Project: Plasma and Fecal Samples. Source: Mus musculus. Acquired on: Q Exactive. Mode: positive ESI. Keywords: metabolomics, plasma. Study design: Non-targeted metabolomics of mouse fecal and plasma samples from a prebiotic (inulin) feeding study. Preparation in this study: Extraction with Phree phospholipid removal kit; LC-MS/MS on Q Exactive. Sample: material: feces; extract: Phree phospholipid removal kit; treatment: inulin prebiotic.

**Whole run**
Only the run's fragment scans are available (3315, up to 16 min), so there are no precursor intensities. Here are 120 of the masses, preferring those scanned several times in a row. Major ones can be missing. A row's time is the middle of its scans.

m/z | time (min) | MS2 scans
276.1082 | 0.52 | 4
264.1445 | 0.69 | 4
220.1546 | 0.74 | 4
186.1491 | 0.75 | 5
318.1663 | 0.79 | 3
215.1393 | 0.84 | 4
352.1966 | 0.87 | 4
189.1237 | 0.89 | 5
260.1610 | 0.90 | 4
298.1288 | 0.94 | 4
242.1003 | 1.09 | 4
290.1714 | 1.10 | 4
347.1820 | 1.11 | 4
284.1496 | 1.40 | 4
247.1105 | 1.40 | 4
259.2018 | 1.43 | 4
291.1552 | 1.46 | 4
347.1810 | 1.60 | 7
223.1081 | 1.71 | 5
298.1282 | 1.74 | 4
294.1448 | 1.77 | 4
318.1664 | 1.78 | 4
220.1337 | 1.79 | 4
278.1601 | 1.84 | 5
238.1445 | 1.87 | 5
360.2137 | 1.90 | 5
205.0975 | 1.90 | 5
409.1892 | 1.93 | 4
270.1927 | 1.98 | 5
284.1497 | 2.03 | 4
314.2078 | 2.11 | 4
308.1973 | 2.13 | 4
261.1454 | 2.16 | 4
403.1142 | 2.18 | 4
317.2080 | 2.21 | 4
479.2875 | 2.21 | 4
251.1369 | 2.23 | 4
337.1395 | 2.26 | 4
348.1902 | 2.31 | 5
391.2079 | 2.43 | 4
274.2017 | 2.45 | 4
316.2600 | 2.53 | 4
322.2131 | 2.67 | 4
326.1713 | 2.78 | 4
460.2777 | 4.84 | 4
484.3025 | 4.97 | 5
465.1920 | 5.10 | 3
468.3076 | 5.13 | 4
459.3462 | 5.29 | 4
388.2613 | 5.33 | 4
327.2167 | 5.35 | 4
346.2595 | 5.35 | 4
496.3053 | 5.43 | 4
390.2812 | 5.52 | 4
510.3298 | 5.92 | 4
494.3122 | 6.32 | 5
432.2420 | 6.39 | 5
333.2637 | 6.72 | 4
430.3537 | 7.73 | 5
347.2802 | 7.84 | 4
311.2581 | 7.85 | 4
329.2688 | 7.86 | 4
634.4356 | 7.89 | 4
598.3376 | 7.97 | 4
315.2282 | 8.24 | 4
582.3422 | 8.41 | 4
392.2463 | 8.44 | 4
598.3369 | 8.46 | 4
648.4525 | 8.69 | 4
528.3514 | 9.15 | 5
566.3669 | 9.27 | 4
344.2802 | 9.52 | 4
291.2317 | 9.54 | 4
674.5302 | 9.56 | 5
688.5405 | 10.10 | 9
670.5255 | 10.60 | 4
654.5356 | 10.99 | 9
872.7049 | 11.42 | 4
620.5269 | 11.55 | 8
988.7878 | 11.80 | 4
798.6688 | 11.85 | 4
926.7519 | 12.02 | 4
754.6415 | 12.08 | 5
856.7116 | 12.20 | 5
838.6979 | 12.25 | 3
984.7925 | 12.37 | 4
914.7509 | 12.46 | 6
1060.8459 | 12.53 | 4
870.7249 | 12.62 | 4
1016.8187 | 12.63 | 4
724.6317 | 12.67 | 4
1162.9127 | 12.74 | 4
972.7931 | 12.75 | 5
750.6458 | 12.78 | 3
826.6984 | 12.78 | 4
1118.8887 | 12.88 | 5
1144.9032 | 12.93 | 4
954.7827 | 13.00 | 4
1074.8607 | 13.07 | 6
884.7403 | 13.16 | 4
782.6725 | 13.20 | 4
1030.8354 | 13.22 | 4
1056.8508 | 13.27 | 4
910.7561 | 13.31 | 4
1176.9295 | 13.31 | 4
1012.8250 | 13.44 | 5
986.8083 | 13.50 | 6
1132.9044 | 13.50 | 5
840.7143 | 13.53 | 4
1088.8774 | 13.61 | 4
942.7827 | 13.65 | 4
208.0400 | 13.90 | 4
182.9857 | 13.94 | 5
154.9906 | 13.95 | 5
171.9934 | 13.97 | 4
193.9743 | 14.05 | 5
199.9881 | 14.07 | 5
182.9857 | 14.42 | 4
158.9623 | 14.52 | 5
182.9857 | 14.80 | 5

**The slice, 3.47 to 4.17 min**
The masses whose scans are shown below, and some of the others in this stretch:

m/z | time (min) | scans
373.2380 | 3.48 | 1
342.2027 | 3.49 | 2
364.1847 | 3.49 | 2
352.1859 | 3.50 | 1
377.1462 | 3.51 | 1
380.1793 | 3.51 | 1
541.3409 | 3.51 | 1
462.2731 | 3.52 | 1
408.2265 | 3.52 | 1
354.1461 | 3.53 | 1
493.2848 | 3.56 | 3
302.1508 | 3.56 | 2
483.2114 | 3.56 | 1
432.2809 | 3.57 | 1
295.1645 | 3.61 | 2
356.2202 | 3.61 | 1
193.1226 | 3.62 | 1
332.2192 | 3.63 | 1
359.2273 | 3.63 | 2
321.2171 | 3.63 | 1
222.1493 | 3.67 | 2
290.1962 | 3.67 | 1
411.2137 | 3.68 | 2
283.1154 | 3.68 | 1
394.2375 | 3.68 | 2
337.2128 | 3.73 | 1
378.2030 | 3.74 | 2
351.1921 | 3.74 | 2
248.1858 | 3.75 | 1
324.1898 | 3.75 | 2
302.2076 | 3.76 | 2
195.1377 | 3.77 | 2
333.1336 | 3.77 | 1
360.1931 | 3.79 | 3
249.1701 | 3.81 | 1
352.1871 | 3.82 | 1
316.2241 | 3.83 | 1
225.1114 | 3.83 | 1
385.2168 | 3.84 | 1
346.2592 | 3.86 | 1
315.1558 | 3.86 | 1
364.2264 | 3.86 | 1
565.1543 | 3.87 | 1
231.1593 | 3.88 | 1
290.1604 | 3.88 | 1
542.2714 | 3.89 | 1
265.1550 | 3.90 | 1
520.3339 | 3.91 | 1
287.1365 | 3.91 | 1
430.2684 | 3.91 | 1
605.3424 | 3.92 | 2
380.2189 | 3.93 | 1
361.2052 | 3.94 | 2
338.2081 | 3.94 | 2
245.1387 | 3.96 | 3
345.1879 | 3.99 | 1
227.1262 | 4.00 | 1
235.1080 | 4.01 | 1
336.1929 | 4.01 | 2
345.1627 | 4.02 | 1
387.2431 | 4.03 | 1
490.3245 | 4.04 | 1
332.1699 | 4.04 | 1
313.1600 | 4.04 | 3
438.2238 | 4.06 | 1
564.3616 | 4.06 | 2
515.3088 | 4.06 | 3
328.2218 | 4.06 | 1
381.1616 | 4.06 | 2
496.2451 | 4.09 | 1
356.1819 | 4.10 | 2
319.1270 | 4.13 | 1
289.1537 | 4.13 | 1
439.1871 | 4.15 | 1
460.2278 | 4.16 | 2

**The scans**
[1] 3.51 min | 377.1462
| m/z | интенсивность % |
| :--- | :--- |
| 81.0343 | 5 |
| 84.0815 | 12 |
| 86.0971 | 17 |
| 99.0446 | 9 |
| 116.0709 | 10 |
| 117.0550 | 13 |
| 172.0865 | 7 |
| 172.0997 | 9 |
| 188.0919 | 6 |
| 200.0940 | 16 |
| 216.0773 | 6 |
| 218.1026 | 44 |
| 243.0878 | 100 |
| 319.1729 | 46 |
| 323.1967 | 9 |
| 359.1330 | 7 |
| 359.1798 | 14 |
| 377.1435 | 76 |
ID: [M+H]+ of C17H20N4O6; probably Riboflavin, Cc1cc2nc3c(=O)[nH]c(=O)nc-3n(CC(O)C(O)C(O)CO)c2cc1C or a near isomer.
Structure candidates for C17H20N4O6 [M+H]+, most likely first:
Riboflavin, Cc1cc2nc3c(=O)[nH]c(=O)nc-3n(CC(O)C(O)C(O)CO)c2cc1C, p=0.36
Cc1cc2nc3[nH]c(=O)n(CC(O)C(O)C(O)CO)c(=O)c3nc2cc1C, p=0.08
Cc1cccc2c1nc1c(=O)n(C)c(=O)nc-1n2CC(O)C(O)C(O)CO, p=0.06
Cc1cc2nc(-c3nnco3)c(=O)n(CC(O)C(O)C(O)CO)c2cc1C, p=0.06
something else, p=0.44
Assigned peaks:
m/z 377.1435 C17H21N4O6+ precursor
m/z 218.1026 C9H16NO5+ (loss of C8H5N3O)
m/z 216.0773 C11H10N3O2+ (loss of C6H11NO4)
m/z 200.0940 C12H12N2O+•
m/z 188.0919 C8H14NO4+ (loss of C9H7N3O2)
m/z 172.0865 C10H10N3+
m/z 117.0550 C5H9O3+
m/z 116.0709 C5H10NO2+
m/z 99.0446 C5H7O2+
m/z 86.0971 C5H12N+
m/z 84.0815 C5H10N+
m/z 81.0343 C5H5O+

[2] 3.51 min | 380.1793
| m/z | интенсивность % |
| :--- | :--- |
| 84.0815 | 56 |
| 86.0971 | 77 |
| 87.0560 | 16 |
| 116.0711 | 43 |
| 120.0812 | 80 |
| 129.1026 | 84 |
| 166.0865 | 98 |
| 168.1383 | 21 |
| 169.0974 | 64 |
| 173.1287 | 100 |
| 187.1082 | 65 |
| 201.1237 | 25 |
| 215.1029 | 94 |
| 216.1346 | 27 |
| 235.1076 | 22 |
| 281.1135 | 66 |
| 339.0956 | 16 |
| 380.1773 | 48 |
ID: Tentative formulas, best first: C16H27N3NaO6+, score 0.09. Fragments with one fitting formula: 173.1287 C8H17N2O2+, 169.0974 C8H13N2O2+, 129.1026 C6H13N2O+, 120.0812 C8H10N+, 116.0711 C5H10NO2+, 87.0560 C3H7N2O+, 86.0971 C5H12N+, 84.0815 C5H10N+. Possible markers: 120.0812 (phenylalanine immonium), 86.0971 (leucine or isoleucine immonium), 84.0815 (lysine or pipecolate immonium).

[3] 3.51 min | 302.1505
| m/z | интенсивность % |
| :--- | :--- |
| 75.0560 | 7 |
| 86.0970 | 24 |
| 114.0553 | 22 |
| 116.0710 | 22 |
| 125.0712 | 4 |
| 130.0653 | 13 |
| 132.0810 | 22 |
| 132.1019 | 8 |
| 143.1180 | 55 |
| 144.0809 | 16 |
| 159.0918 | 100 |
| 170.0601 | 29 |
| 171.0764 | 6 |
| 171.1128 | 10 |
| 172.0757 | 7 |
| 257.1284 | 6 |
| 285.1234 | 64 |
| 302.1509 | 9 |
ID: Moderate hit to trp-pro, C1CCN(C(=O)C(N)Cc2c[nH]c3ccccc23)C1C(=O)O; C16H19N3O3 as [M+H]+. The formula is firmer than the structure.
Assigned peaks:
m/z 302.1509 C16H20N3O3+ precursor
m/z 285.1234 C16H17N2O3+ (loss of NH3)
m/z 257.1284 C15H17N2O2+ (loss of CH3NO)
m/z 170.0601 C11H8NO+ (loss of C5H12N2O2)
m/z 159.0918 C10H11N2+ (loss of C6H9NO3)
m/z 144.0809 C10H10N+ (loss of C6H10N2O3)
m/z 132.0810 C9H10N+ (loss of C7H10N2O3)

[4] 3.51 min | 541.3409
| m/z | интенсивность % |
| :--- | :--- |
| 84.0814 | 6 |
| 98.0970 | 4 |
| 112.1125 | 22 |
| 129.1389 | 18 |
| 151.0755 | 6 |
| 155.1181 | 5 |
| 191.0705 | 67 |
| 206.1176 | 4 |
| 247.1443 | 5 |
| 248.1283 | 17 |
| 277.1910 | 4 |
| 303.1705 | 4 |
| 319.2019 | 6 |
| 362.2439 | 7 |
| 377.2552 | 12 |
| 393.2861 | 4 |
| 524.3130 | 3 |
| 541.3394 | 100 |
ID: Ion C30H45N4O5+, likely [M+H]+ of C30H44N4O5; structure open.
Assigned peaks:
m/z 541.3394 C30H45N4O5+ precursor
m/z 524.3130 C30H42N3O5+ (loss of NH3)
m/z 393.2861 C21H37N4O3+ (loss of C9H8O2)
m/z 377.2552 C20H33N4O3+ (loss of C10H12O2)
m/z 362.2439 C20H32N3O3+ (loss of C10H13NO2)
m/z 319.2019 C18H27N2O3+
m/z 303.1705 C17H23N2O3+
m/z 277.1910 C16H25N2O2+
m/z 248.1283 C14H18NO3+
m/z 247.1443 C14H19N2O2+
m/z 206.1176 C12H16NO2+
m/z 191.0705 C11H11O3+
m/z 155.1181 C8H15N2O+
m/z 151.0755 C9H11O2+
m/z 129.1389 C7H17N2+
m/z 112.1125 C7H14N+
m/z 98.0970 C6H12N+
m/z 84.0814 C5H10N+

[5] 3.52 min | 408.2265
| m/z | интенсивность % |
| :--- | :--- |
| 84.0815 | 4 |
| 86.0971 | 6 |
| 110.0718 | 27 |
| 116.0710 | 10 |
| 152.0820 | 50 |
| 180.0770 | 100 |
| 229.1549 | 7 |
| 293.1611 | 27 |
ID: Ion C19H30N5O5+, likely [M+H]+ of C19H29N5O5; structure open.
Structure candidates for C19H29N5O5 [M+H]+, most likely first:
CC(=O)NC(Cc1cnc[nH]1)C(=O)NC(CC(C)C)C(=O)N1CCCC1C(=O)O (in silico), p=0.13
CCC(C)C(NC(=O)C(Cc1cnc[nH]1)NC(C)=O)C(=O)N1CCCC1C(=O)O (in silico), p=0.06
something else, p=0.81
Assigned peaks:
m/z 293.1611 C14H21N4O3+ (loss of C5H9NO2)
m/z 229.1549 C11H21N2O3+ (loss of C8H9N3O2)
m/z 180.0770 C8H10N3O2+
m/z 152.0820 C7H10N3O+
m/z 116.0710 C5H10NO2+
m/z 110.0718 C5H8N3+
m/z 86.0971 C5H12N+

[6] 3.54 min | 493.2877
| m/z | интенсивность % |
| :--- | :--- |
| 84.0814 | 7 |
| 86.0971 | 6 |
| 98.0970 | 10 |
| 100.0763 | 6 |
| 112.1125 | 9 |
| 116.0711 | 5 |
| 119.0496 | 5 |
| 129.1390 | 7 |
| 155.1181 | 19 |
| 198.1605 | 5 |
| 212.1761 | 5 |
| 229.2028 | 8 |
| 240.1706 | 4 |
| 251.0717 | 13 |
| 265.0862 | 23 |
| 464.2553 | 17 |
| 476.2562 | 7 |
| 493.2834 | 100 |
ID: Fragments with one fitting formula: 155.1181 C8H15N2O+, 129.1390 C7H17N2+, 116.0711 C5H10NO2+, 112.1125 C7H14N+, 100.0763 C5H10NO+, 98.0970 C6H12N+, 86.0971 C5H12N+, 84.0814 C5H10N+. Possible markers: 86.0971 (leucine or isoleucine immonium), 84.0814 (lysine or pipecolate immonium).

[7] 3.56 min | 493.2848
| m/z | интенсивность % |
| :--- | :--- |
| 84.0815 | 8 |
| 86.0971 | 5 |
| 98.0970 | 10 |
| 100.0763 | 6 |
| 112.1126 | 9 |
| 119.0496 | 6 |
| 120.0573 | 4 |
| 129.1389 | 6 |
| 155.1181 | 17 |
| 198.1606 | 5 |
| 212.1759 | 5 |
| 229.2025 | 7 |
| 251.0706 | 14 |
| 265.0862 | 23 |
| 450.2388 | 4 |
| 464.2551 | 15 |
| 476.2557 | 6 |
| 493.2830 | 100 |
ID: Fragments with one fitting formula: 155.1181 C8H15N2O+, 129.1389 C7H17N2+, 112.1126 C7H14N+, 100.0763 C5H10NO+, 98.0970 C6H12N+, 86.0971 C5H12N+, 84.0815 C5H10N+. Possible markers: 86.0971 (leucine or isoleucine immonium), 84.0815 (lysine or pipecolate immonium).

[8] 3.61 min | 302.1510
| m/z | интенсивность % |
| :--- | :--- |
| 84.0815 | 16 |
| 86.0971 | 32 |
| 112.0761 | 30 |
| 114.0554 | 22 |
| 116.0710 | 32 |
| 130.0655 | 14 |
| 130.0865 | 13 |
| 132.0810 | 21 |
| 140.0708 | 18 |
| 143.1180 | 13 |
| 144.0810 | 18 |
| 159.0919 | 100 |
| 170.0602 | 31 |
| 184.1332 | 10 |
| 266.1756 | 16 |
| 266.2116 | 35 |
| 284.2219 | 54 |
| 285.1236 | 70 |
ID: [M+H]+ of C16H19N3O3; probably trp-pro, NC(Cc1c[nH]c2ccccc12)C(=O)N1CCCC1C(=O)O or a near isomer.
Assigned peaks:
m/z 285.1236 C16H17N2O3+ (loss of NH3)
m/z 170.0602 C11H8NO+ (loss of C5H12N2O2)
m/z 159.0919 C10H11N2+ (loss of C6H9NO3)
m/z 144.0810 C10H10N+ (loss of C6H10N2O3)
m/z 143.1180 C7H15N2O+ (loss of C9H5NO2)
m/z 140.0708 C7H10NO2+ (loss of C9H10N2O)
m/z 132.0810 C9H10N+ (loss of C7H10N2O3)
m/z 130.0865 C6H12NO2+ (loss of C10H8N2O)
m/z 130.0655 C9H8N+ (loss of C7H12N2O3)
m/z 116.0710 C5H10NO2+ (loss of C11H10N2O)
m/z 114.0554 C5H8NO2+ (loss of C11H12N2O)
m/z 112.0761 C6H10NO+ (loss of C10H10N2O2)
m/z 86.0971 C5H12N+
m/z 84.0815 C5H10N+

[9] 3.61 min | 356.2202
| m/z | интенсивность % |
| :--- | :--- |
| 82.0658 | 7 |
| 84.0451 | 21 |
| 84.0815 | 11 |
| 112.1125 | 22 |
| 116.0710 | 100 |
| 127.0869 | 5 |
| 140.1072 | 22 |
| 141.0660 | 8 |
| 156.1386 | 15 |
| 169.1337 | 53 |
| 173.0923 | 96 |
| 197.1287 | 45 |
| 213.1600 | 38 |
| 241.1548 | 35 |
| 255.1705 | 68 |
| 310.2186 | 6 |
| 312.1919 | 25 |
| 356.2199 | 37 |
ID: Tentative composition C17H30N3O5+.
Assigned peaks:
m/z 356.2199 C17H30N3O5+ precursor
m/z 312.1919 C15H26N3O4+ (loss of C2H4O)
m/z 255.1705 C13H23N2O3+ (loss of C4H7NO2)
m/z 241.1548 C12H21N2O3+ (loss of C5H9NO2)
m/z 213.1600 C11H21N2O2+ (loss of C6H9NO3)
m/z 197.1287 C10H17N2O2+ (loss of C7H13NO3)
m/z 173.0923 C7H13N2O3+ (loss of C10H17NO2)
m/z 169.1337 C9H17N2O+ (loss of C8H13NO4)
m/z 156.1386 C9H18NO+
m/z 141.0660 C6H9N2O2+
m/z 140.1072 C8H14NO+
m/z 127.0869 C6H11N2O+
m/z 116.0710 C5H10NO2+
m/z 112.1125 C7H14N+
m/z 84.0815 C5H10N+
m/z 84.0451 C4H6NO+
m/z 82.0658 C5H8N+

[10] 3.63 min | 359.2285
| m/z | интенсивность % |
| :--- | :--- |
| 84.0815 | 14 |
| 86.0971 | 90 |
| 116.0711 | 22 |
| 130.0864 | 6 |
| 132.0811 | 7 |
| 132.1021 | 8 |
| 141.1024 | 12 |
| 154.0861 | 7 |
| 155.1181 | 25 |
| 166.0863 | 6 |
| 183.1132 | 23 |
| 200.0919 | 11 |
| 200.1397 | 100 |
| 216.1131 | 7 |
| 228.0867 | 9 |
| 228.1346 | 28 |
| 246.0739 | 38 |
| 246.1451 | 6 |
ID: Fragments with one fitting formula: 155.1181 C8H15N2O+, 141.1024 C7H13N2O+, 132.1021 C6H14NO2+, 132.0811 C9H10N+, 130.0864 C6H12NO2+, 116.0711 C5H10NO2+, 86.0971 C5H12N+, 84.0815 C5H10N+. Possible markers: 86.0971 (leucine or isoleucine immonium).

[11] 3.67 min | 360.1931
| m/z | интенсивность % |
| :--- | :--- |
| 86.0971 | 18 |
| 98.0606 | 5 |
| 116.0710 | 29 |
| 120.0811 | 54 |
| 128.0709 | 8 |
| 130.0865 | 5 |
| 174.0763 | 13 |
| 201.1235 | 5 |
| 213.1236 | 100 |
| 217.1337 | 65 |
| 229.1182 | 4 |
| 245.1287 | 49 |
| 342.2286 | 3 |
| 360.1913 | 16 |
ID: [M+H]+ of C19H25N3O4; probably Phe-Pro-Pro, NC(Cc1ccccc1)C(=O)N1CCCC1C(=O)N1CCCC1C(=O)O or a near isomer. Likely class: Polypeptides.
Assigned peaks:
m/z 360.1913 C19H26N3O4+ precursor
m/z 245.1287 C14H17N2O2+ (loss of C5H9NO2)
m/z 217.1337 C13H17N2O+ (loss of C6H9NO3)
m/z 213.1236 C10H17N2O3+ (loss of C9H9NO)
m/z 201.1235 C9H17N2O3+ (loss of C10H9NO)
m/z 174.0763 C7H12NO4+ (loss of C12H14N2)
m/z 130.0865 C6H12NO2+
m/z 128.0709 C6H10NO2+
m/z 120.0811 C8H10N+
m/z 116.0710 C5H10NO2+
m/z 98.0606 C5H8NO+
m/z 86.0971 C5H12N+

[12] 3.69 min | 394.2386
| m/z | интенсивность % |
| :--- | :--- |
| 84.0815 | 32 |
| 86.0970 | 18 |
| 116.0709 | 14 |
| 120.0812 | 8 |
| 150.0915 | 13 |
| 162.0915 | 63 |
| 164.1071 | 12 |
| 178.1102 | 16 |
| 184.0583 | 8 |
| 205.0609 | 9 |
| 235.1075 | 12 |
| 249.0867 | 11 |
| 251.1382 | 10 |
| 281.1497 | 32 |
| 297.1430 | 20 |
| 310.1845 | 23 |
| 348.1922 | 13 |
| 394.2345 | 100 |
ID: Fragments with one fitting formula: 150.0915 C9H12NO+, 120.0812 C8H10N+, 116.0709 C5H10NO2+, 86.0970 C5H12N+, 84.0815 C5H10N+. Possible markers: 86.0970 (leucine or isoleucine immonium), 84.0815 (lysine or pipecolate immonium).

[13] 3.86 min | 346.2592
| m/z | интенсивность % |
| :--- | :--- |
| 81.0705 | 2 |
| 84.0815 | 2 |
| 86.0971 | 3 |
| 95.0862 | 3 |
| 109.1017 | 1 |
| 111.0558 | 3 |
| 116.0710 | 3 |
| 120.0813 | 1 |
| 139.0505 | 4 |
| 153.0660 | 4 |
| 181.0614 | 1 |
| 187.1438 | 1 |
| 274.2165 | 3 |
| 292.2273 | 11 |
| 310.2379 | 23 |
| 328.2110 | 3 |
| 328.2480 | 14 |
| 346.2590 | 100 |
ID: Ion C18H36NO5+, likely [M+H]+ of C18H35NO5; structure open.
Structure candidates for C18H35NO5 [M+H]+, most likely first:
CC1NC(CCC(O)CCCCCCC(O)CC(=O)O)CCC1O, p=0.23
CC1CNC(C)C(O)C(C)(O)COC(=O)C(C)CCCC(C)(O)C1, p=0.05
something else, p=0.72
Assigned peaks:
m/z 346.2590 C18H36NO5+ precursor
m/z 328.2480 C18H34NO4+ (loss of H2O)
m/z 310.2379 C18H32NO3+ (loss of 2 H2O)
m/z 292.2273 C18H30NO2+ (loss of 3 H2O)
m/z 274.2165 C18H28NO+
m/z 120.0813 C8H10N+
m/z 116.0710 C5H10NO2+
m/z 109.1017 C8H13+
m/z 95.0862 C7H11+
m/z 86.0971 C5H12N+
m/z 84.0815 C5H10N+
m/z 81.0705 C6H9+

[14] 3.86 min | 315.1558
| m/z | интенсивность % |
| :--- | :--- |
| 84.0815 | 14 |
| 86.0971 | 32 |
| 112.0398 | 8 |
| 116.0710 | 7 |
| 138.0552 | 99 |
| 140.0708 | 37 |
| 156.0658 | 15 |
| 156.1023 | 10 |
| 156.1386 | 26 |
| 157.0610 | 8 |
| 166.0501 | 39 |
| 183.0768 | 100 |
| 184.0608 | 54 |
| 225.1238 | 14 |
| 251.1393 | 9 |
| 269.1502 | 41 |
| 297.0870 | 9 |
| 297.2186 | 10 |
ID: Composition C14H23N2O6+; not identified further. Likely class: Carboxylic acids and derivatives.
Assigned peaks:
m/z 269.1502 C13H21N2O4+ (loss of CH2O2)
m/z 251.1393 C13H19N2O3+ (loss of CH2O2 + H2O)
m/z 225.1238 C11H17N2O3+ (loss of C3H6O3)
m/z 184.0608 C8H10NO4+ (loss of C6H13NO2)
m/z 183.0768 C8H11N2O3+ (loss of C6H12O3)
m/z 166.0501 C8H8NO3+ (loss of C6H15NO3)
m/z 157.0610 C6H9N2O3+ (loss of C8H14O3)
m/z 156.1386 C9H18NO+ (loss of C5H5NO5)
m/z 156.1023 C8H14NO2+ (loss of C6H9NO4)
m/z 156.0658 C7H10NO3+ (loss of C7H13NO3)
m/z 140.0708 C7H10NO2+ (loss of C7H13NO4)
m/z 138.0552 C7H8NO2+ (loss of C7H15NO4)
m/z 116.0710 C5H10NO2+ (loss of C9H13NO4)
m/z 112.0398 C5H6NO2+
m/z 86.0971 C5H12N+
m/z 84.0815 C5H10N+

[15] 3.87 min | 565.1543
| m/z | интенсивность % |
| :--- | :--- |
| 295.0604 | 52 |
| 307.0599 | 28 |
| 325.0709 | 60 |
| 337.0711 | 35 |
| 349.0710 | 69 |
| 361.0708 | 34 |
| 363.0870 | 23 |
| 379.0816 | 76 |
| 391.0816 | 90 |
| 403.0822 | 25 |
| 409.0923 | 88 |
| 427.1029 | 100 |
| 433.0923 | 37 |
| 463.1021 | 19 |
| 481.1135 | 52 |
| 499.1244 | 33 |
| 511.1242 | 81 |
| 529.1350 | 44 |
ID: [M+H]+, C26H28O14, O=c1cc(-c2ccc(O)cc2)oc2c(C3OC(CO)C(O)C(O)C3O)c(O)c(C3OCC(O)C(O)C3O)c(O)c12, Isoschaftoside [level 2] The isomer Schaftoside (O=c1cc(-c2ccc(O)cc2)oc2c(C3OCC(O)C(O)C3O)c(O)c(C3OC(CO)C(O)C(O)C3O)c(O)c12) fits about as well.
Assigned peaks:
m/z 529.1350 C26H25O12+ (loss of 2 H2O)
m/z 511.1242 C26H23O11+ (loss of 3 H2O)
m/z 499.1244 C25H23O11+
m/z 481.1135 C25H21O10+
m/z 463.1021 C25H19O9+
m/z 433.0923 C24H17O8+
m/z 427.1029 C22H19O9+ (loss of C4H10O5)
m/z 403.0822 C23H15O7+
m/z 337.0711 C19H13O6+
m/z 325.0709 C18H13O6+
m/z 307.0599 C18H11O5+
m/z 295.0604 C17H11O5+

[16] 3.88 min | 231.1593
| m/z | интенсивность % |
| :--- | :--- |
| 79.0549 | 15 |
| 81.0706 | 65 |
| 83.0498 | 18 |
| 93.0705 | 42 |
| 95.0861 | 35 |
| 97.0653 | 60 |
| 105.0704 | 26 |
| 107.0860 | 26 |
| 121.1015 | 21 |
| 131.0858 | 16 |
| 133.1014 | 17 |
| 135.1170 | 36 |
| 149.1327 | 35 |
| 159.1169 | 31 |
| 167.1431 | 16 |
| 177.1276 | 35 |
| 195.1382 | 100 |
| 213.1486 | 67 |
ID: Ion C12H23O4+, likely [M+H]+ of C12H22O4; structure open.
Structure candidates for C12H22O4 [M+H]+, most likely first:
Dodecanedioic acid, O=C(O)CCCCCCCCCCC(=O)O, p=0.26
something else, p=0.74
Assigned peaks:
m/z 213.1486 C12H21O3+ (loss of H2O)
m/z 195.1382 C12H19O2+ (loss of 2 H2O)
m/z 177.1276 C12H17O+ (loss of 3 H2O)
m/z 167.1431 C11H19O+ (loss of CH2O2 + H2O)
m/z 159.1169 C12H15+
m/z 149.1327 C11H17+
m/z 135.1170 C10H15+
m/z 133.1014 C10H13+
m/z 131.0858 C10H11+
m/z 121.1015 C9H13+
m/z 107.0860 C8H11+
m/z 105.0704 C8H9+
m/z 97.0653 C6H9O+ (loss of C6H14O3)
m/z 95.0861 C7H11+ (loss of C5H12O4)
m/z 93.0705 C7H9+
m/z 83.0498 C5H7O+ (loss of C7H16O3)
m/z 81.0706 C6H9+ (loss of C6H14O4)
m/z 79.0549 C6H7+

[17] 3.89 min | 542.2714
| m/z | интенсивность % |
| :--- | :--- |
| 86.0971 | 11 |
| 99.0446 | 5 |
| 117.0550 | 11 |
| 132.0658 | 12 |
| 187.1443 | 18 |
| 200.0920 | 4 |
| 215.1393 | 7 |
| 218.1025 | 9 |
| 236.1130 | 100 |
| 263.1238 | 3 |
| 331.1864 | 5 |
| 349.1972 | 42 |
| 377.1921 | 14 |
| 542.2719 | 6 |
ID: Ion C25H40N3O10+, likely [M+H]+ of C25H39N3O10; structure open. Likely class: Carboxylic acids and derivatives.
Structure candidates for C25H39N3O10 [M+H]+, most likely first:
CCC(C)C(NC(=O)C(NCC(=O)C(O)C(O)C(O)CO)C(C)O)C(=O)NC(Cc1ccccc1)C(=O)O (in silico), p=0.08
CC(C)CC(NC(=O)C(NCC(=O)C(O)C(O)C(O)CO)C(C)O)C(=O)NC(Cc1ccccc1)C(=O)O (in silico), p=0.07
something else, p=0.85
Assigned peaks:
m/z 542.2719 C25H40N3O10+ precursor
m/z 377.1921 C16H29N2O8+ (loss of C9H11NO2)
m/z 349.1972 C15H29N2O7+ (loss of C10H11NO3)
m/z 331.1864 C15H27N2O6+
m/z 236.1130 C9H18NO6+
m/z 218.1025 C9H16NO5+
m/z 215.1393 C10H19N2O3+
m/z 187.1443 C9H19N2O2+
m/z 132.0658 C5H10NO3+
m/z 117.0550 C5H9O3+
m/z 99.0446 C5H7O2+
m/z 86.0971 C5H12N+

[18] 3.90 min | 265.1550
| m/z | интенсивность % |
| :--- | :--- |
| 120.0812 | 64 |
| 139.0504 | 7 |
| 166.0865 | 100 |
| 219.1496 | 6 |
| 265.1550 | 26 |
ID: Composition C14H21N2O3+; not identified further.
Assigned peaks:
m/z 265.1550 C14H21N2O3+ precursor
m/z 219.1496 C13H19N2O+ (loss of CH2O2)
m/z 166.0865 C9H12NO2+ (loss of C5H9NO)
m/z 139.0504 C6H7N2O2+ (loss of C8H14O)
m/z 120.0812 C8H10N+ (loss of C6H11NO3)

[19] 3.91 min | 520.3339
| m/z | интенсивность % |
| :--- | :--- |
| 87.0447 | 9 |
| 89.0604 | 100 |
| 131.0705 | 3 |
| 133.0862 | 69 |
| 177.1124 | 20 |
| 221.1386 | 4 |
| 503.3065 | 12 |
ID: C22H46O12, seen as [M+NH4]+. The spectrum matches undecaethylene glycol, OCCOCCOCCOCCOCCOCCOCCOCCOCCOCCOCCO (MSI level 2).
Assigned peaks:
m/z 503.3065 C22H47O12+ (loss of NH3)
m/z 221.1386 C10H21O5+ from *CCOCCOCCOCCOCCO
m/z 177.1124 C8H17O4+ from *CCOCCOCCOCCO
m/z 133.0862 C6H13O3+ from *CCOCCOCCO
m/z 131.0705 C6H11O3+
m/z 89.0604 C4H9O2+ from *CCOCCO
m/z 87.0447 C4H7O2+

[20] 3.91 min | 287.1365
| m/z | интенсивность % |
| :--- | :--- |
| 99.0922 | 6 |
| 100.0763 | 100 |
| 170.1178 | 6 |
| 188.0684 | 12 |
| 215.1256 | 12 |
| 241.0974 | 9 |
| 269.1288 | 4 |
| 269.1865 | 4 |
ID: Ion C14H20N2NaO3+, likely [M+Na]+ of C14H20N2O3; structure open.
Assigned peaks:
m/z 188.0684 C9H11NNaO2+ (loss of C5H9NO)
m/z 170.1178 C9H16NO2+ (loss of C5H4NNaO)
m/z 100.0763 C5H10NO+ (loss of C9H10NNaO2)
m/z 99.0922 C5H11N2+ (loss of C9H9NaO3)

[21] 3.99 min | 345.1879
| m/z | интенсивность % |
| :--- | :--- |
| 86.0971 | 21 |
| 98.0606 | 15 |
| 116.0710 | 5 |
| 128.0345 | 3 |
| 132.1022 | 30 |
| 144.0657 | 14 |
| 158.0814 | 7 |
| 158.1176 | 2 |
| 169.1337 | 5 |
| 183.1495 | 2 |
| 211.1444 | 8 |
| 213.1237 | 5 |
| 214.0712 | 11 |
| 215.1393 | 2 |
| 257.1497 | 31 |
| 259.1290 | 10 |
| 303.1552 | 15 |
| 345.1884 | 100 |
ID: Fragments with one fitting formula: 144.0657 C6H10NO3+, 132.1022 C6H14NO2+, 128.0345 C5H6NO3+, 116.0710 C5H10NO2+, 98.0606 C5H8NO+, 86.0971 C5H12N+. Possible markers: 86.0971 (leucine or isoleucine immonium).

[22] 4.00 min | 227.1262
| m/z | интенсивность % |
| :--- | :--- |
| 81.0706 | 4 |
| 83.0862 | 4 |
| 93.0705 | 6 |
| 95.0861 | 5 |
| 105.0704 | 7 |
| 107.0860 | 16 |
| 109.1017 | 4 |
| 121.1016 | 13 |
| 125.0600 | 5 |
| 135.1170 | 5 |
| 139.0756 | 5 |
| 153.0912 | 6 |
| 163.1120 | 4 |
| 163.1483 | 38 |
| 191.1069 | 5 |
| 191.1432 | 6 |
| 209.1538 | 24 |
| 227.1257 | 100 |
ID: Fragments with one fitting formula: 163.1120 C11H15O+, 135.1170 C10H15+, 125.0600 C7H9O2+, 121.1016 C9H13+, 83.0862 C6H11+.

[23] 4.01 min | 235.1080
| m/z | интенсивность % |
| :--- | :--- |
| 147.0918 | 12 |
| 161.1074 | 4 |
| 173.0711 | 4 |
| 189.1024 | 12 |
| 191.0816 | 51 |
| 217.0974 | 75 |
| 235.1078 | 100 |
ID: Tentatively 4-(2-hydroxyethyl)-6,7-dimethyl-1H-quinoxaline-2,3-dione, Cc1cc2[nH]c(=O)c(=O)n(CCO)c2cc1C (C12H14N2O3, [M+H]+).
Structure candidates for C12H14N2O3 [M+H]+, most likely first:
4-(2-hydroxyethyl)-6,7-dimethyl-1H-quinoxaline-2,3-dione, Cc1cc2[nH]c(=O)c(=O)n(CCO)c2cc1C, p=0.56
something else, p=0.44
Assigned peaks:
m/z 235.1078 C12H15N2O3+ precursor
m/z 217.0974 C12H13N2O2+ (loss of H2O)
m/z 191.0816 C10H11N2O2+ (loss of C2H4O)
m/z 189.1024 C11H13N2O+ (loss of CH2O2)
m/z 173.0711 C10H9N2O+ (loss of C2H6O2)
m/z 161.1074 C10H13N2+ (loss of C2H2O3)
m/z 147.0918 C9H11N2+ (loss of C3H4O3)

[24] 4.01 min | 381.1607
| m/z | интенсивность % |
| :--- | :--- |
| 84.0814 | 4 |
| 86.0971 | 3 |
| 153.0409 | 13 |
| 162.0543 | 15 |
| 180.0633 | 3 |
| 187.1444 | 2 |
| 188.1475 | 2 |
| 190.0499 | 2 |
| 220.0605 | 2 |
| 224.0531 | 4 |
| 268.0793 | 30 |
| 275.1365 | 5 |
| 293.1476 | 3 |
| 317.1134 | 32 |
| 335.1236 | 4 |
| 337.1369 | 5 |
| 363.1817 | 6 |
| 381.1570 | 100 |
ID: Fragments with one fitting formula: 86.0971 C5H12N+, 84.0814 C5H10N+.

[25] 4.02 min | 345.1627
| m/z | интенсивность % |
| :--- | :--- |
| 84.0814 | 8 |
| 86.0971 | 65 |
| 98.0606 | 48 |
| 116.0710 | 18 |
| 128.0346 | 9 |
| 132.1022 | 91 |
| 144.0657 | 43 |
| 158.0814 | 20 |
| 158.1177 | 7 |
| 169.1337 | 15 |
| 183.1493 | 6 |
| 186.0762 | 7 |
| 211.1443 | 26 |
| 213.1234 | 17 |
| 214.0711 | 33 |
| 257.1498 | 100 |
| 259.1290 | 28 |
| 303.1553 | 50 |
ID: Fragments with one fitting formula: 158.0814 C7H12NO3+, 144.0657 C6H10NO3+, 132.1022 C6H14NO2+, 128.0346 C5H6NO3+, 116.0710 C5H10NO2+, 98.0606 C5H8NO+, 86.0971 C5H12N+, 84.0814 C5H10N+. Possible markers: 86.0971 (leucine or isoleucine immonium).

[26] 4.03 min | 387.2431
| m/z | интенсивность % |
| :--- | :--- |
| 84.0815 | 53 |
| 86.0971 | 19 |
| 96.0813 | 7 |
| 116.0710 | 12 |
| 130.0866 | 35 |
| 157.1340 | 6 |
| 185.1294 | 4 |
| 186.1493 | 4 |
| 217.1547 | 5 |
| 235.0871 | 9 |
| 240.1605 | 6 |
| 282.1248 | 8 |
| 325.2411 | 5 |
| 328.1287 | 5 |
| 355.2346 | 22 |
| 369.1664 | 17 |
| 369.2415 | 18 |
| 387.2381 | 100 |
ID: Fragments with one fitting formula: 157.1340 C8H17N2O+, 130.0866 C6H12NO2+, 116.0710 C5H10NO2+, 96.0813 C6H10N+, 86.0971 C5H12N+, 84.0815 C5H10N+. Possible markers: 86.0971 (leucine or isoleucine immonium), 84.0815 (lysine or pipecolate immonium).

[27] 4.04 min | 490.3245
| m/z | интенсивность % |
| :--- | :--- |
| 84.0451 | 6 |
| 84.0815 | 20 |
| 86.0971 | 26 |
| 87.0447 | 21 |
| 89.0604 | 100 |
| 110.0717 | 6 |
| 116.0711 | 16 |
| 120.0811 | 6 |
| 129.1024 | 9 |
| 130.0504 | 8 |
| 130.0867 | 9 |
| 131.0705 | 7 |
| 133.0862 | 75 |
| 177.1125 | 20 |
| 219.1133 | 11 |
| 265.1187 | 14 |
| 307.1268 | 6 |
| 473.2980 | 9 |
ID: Tentative composition C21H48NO11+. Likely class: Organooxygen compounds. A better scan would help confirm this.
Assigned peaks:
m/z 473.2980 C21H45O11+ (loss of NH3)
m/z 177.1125 C8H17O4+
m/z 133.0862 C6H13O3+
m/z 131.0705 C6H11O3+
m/z 89.0604 C4H9O2+
m/z 87.0447 C4H7O2+

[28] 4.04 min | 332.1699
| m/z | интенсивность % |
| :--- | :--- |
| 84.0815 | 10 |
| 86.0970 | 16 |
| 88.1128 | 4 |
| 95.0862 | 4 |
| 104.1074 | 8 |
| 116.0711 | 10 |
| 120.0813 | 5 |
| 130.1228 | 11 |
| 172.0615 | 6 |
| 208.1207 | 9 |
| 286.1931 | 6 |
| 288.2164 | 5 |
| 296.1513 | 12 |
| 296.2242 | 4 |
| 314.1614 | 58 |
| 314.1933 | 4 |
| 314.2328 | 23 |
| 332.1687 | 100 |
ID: Fragments with one fitting formula: 130.1228 C7H16NO+, 120.0813 C8H10N+, 116.0711 C5H10NO2+, 104.1074 C5H14NO+, 95.0862 C7H11+, 88.1128 C5H14N+, 86.0970 C5H12N+, 84.0815 C5H10N+. Possible markers: 86.0970 (leucine or isoleucine immonium), 84.0815 (lysine or pipecolate immonium).

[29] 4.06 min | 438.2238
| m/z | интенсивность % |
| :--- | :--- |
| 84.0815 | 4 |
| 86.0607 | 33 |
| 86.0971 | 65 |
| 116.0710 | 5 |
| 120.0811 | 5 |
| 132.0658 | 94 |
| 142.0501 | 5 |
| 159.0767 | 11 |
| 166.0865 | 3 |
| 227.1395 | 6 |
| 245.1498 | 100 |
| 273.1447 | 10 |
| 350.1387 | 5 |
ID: Tentative composition C21H32N3O7+. This ion alone may not settle the call.
Assigned peaks:
m/z 273.1447 C12H21N2O5+ (loss of C9H11NO2)
m/z 245.1498 C11H21N2O4+ (loss of C10H11NO3)
m/z 227.1395 C11H19N2O3+
m/z 159.0767 C6H11N2O3+
m/z 142.0501 C6H8NO3+
m/z 132.0658 C5H10NO3+
m/z 120.0811 C8H10N+
m/z 116.0710 C5H10NO2+
m/z 86.0971 C5H12N+
m/z 86.0607 C4H8NO+

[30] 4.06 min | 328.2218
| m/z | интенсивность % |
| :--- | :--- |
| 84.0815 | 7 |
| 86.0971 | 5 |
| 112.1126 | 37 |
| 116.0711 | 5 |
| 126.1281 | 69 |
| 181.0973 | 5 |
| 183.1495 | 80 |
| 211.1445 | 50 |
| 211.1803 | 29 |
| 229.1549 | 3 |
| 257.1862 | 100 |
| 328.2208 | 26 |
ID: Fragments with one fitting formula: 126.1281 C8H16N+, 112.1126 C7H14N+, 86.0971 C5H12N+, 84.0815 C5H10N+.

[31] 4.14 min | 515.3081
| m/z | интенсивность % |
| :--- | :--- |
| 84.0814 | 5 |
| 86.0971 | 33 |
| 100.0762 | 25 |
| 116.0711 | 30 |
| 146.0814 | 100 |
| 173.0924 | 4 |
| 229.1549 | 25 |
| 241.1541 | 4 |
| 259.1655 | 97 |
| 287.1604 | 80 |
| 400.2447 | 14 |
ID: Tentative formulas, best first: C24H43N4O8+, score 0.15. Fragments with one fitting formula: 146.0814 C6H12NO3+, 116.0711 C5H10NO2+, 100.0762 C5H10NO+, 86.0971 C5H12N+. Possible markers: 86.0971 (leucine or isoleucine immonium).

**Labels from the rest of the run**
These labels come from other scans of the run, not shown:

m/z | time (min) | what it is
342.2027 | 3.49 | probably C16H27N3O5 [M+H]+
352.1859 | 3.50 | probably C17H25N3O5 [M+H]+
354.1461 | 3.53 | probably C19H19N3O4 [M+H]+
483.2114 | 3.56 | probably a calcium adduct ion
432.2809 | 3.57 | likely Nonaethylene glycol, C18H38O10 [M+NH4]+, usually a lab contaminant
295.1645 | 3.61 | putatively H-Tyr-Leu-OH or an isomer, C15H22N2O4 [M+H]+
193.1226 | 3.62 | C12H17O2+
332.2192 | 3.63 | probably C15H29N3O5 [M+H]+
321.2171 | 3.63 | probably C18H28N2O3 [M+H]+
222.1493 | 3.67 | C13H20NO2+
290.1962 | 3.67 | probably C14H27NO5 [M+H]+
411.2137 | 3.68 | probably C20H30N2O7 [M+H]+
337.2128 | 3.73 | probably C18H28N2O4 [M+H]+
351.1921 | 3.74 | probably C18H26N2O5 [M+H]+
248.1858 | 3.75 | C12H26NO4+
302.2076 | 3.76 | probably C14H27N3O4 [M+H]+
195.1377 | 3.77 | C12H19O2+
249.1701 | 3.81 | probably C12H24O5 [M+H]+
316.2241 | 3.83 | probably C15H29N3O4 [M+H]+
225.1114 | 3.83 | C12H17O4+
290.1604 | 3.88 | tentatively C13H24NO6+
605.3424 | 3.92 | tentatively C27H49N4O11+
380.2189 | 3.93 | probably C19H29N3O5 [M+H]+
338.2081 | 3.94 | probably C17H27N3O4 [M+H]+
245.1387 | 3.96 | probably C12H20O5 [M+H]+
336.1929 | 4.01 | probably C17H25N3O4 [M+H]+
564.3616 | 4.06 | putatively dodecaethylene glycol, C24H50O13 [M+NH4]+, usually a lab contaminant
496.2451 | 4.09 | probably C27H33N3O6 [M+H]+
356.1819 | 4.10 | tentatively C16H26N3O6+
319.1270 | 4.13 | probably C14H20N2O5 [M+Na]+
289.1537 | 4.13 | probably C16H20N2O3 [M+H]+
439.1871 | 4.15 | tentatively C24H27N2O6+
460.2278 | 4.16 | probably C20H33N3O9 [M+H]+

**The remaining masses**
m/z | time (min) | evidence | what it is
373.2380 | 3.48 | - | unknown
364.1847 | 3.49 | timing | probably [M+Na]+ of the molecule that gives 342.2027 (C16H27N3O5)
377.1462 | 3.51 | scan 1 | likely Riboflavin or an isomer, C17H20N4O6 [M+H]+
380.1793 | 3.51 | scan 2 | unknown
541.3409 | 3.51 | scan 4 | probably C30H44N4O5 [M+H]+
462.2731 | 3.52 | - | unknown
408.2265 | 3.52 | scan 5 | probably C19H29N5O5 [M+H]+
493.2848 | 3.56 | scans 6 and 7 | unknown
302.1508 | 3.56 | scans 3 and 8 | likely trp-pro or an isomer, C16H19N3O3 [M+H]+
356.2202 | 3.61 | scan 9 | tentatively C17H30N3O5+
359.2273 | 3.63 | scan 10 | unknown
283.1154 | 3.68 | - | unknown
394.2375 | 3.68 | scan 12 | unknown
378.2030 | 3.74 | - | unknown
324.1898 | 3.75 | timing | probably [M+Na]+ of the molecule that gives 302.2076 (C14H27N3O4)
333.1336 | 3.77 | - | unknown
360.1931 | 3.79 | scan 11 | likely Phe-Pro-Pro or an isomer, C19H25N3O4 [M+H]+
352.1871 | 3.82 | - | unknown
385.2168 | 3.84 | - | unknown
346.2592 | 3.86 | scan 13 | probably C18H35NO5 [M+H]+
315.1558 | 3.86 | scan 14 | C14H23N2O6+
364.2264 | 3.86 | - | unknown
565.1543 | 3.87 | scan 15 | putatively Isoschaftoside or an isomer, C26H28O14 [M+H]+
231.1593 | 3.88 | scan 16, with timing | probably [M+H-H2O]+ of the molecule that gives 249.1701 (C12H24O5)
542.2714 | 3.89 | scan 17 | probably C25H39N3O10 [M+H]+
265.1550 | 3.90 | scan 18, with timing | probably [M+H]+ of the molecule that gives 287.1365 (C14H20N2O3)
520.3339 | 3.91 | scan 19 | putatively undecaethylene glycol, C22H46O12 [M+NH4]+, usually a lab contaminant
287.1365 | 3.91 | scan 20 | probably C14H20N2O3 [M+Na]+
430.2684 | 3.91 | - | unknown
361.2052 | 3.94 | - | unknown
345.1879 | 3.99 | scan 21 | unknown
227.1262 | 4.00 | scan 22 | unknown
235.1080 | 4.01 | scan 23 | tentatively 4-(2-hydroxyethyl)-6,7-dimethyl-1H-quinoxaline-2,3-dione, C12H14N2O3 [M+H]+
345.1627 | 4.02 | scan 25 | unknown
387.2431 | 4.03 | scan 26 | unknown
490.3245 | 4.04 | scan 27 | tentatively C21H48NO11+
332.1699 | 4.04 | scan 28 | unknown
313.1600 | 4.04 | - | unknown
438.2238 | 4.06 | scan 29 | tentatively C21H32N3O7+
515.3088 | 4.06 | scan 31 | unknown
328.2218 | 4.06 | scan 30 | unknown
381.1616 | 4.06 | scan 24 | unknown

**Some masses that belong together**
- At 3.49 min, 2 masses probably come from one molecule, C16H27N3O5: 342.2027 [M+H]+ and 364.1847 [M+Na]+.
- At 3.76 min, 2 masses probably come from one molecule, C14H27N3O4: 302.2076 [M+H]+ and 324.1898 [M+Na]+.
- At 3.81 min, 2 masses probably come from one molecule, C12H24O5: 249.1701 [M+H]+ and 231.1593 [M+H-H2O]+.
- At 3.91 min, 2 masses probably come from one molecule, C14H20N2O3: 287.1365 [M+Na]+ and 265.1550 [M+H]+.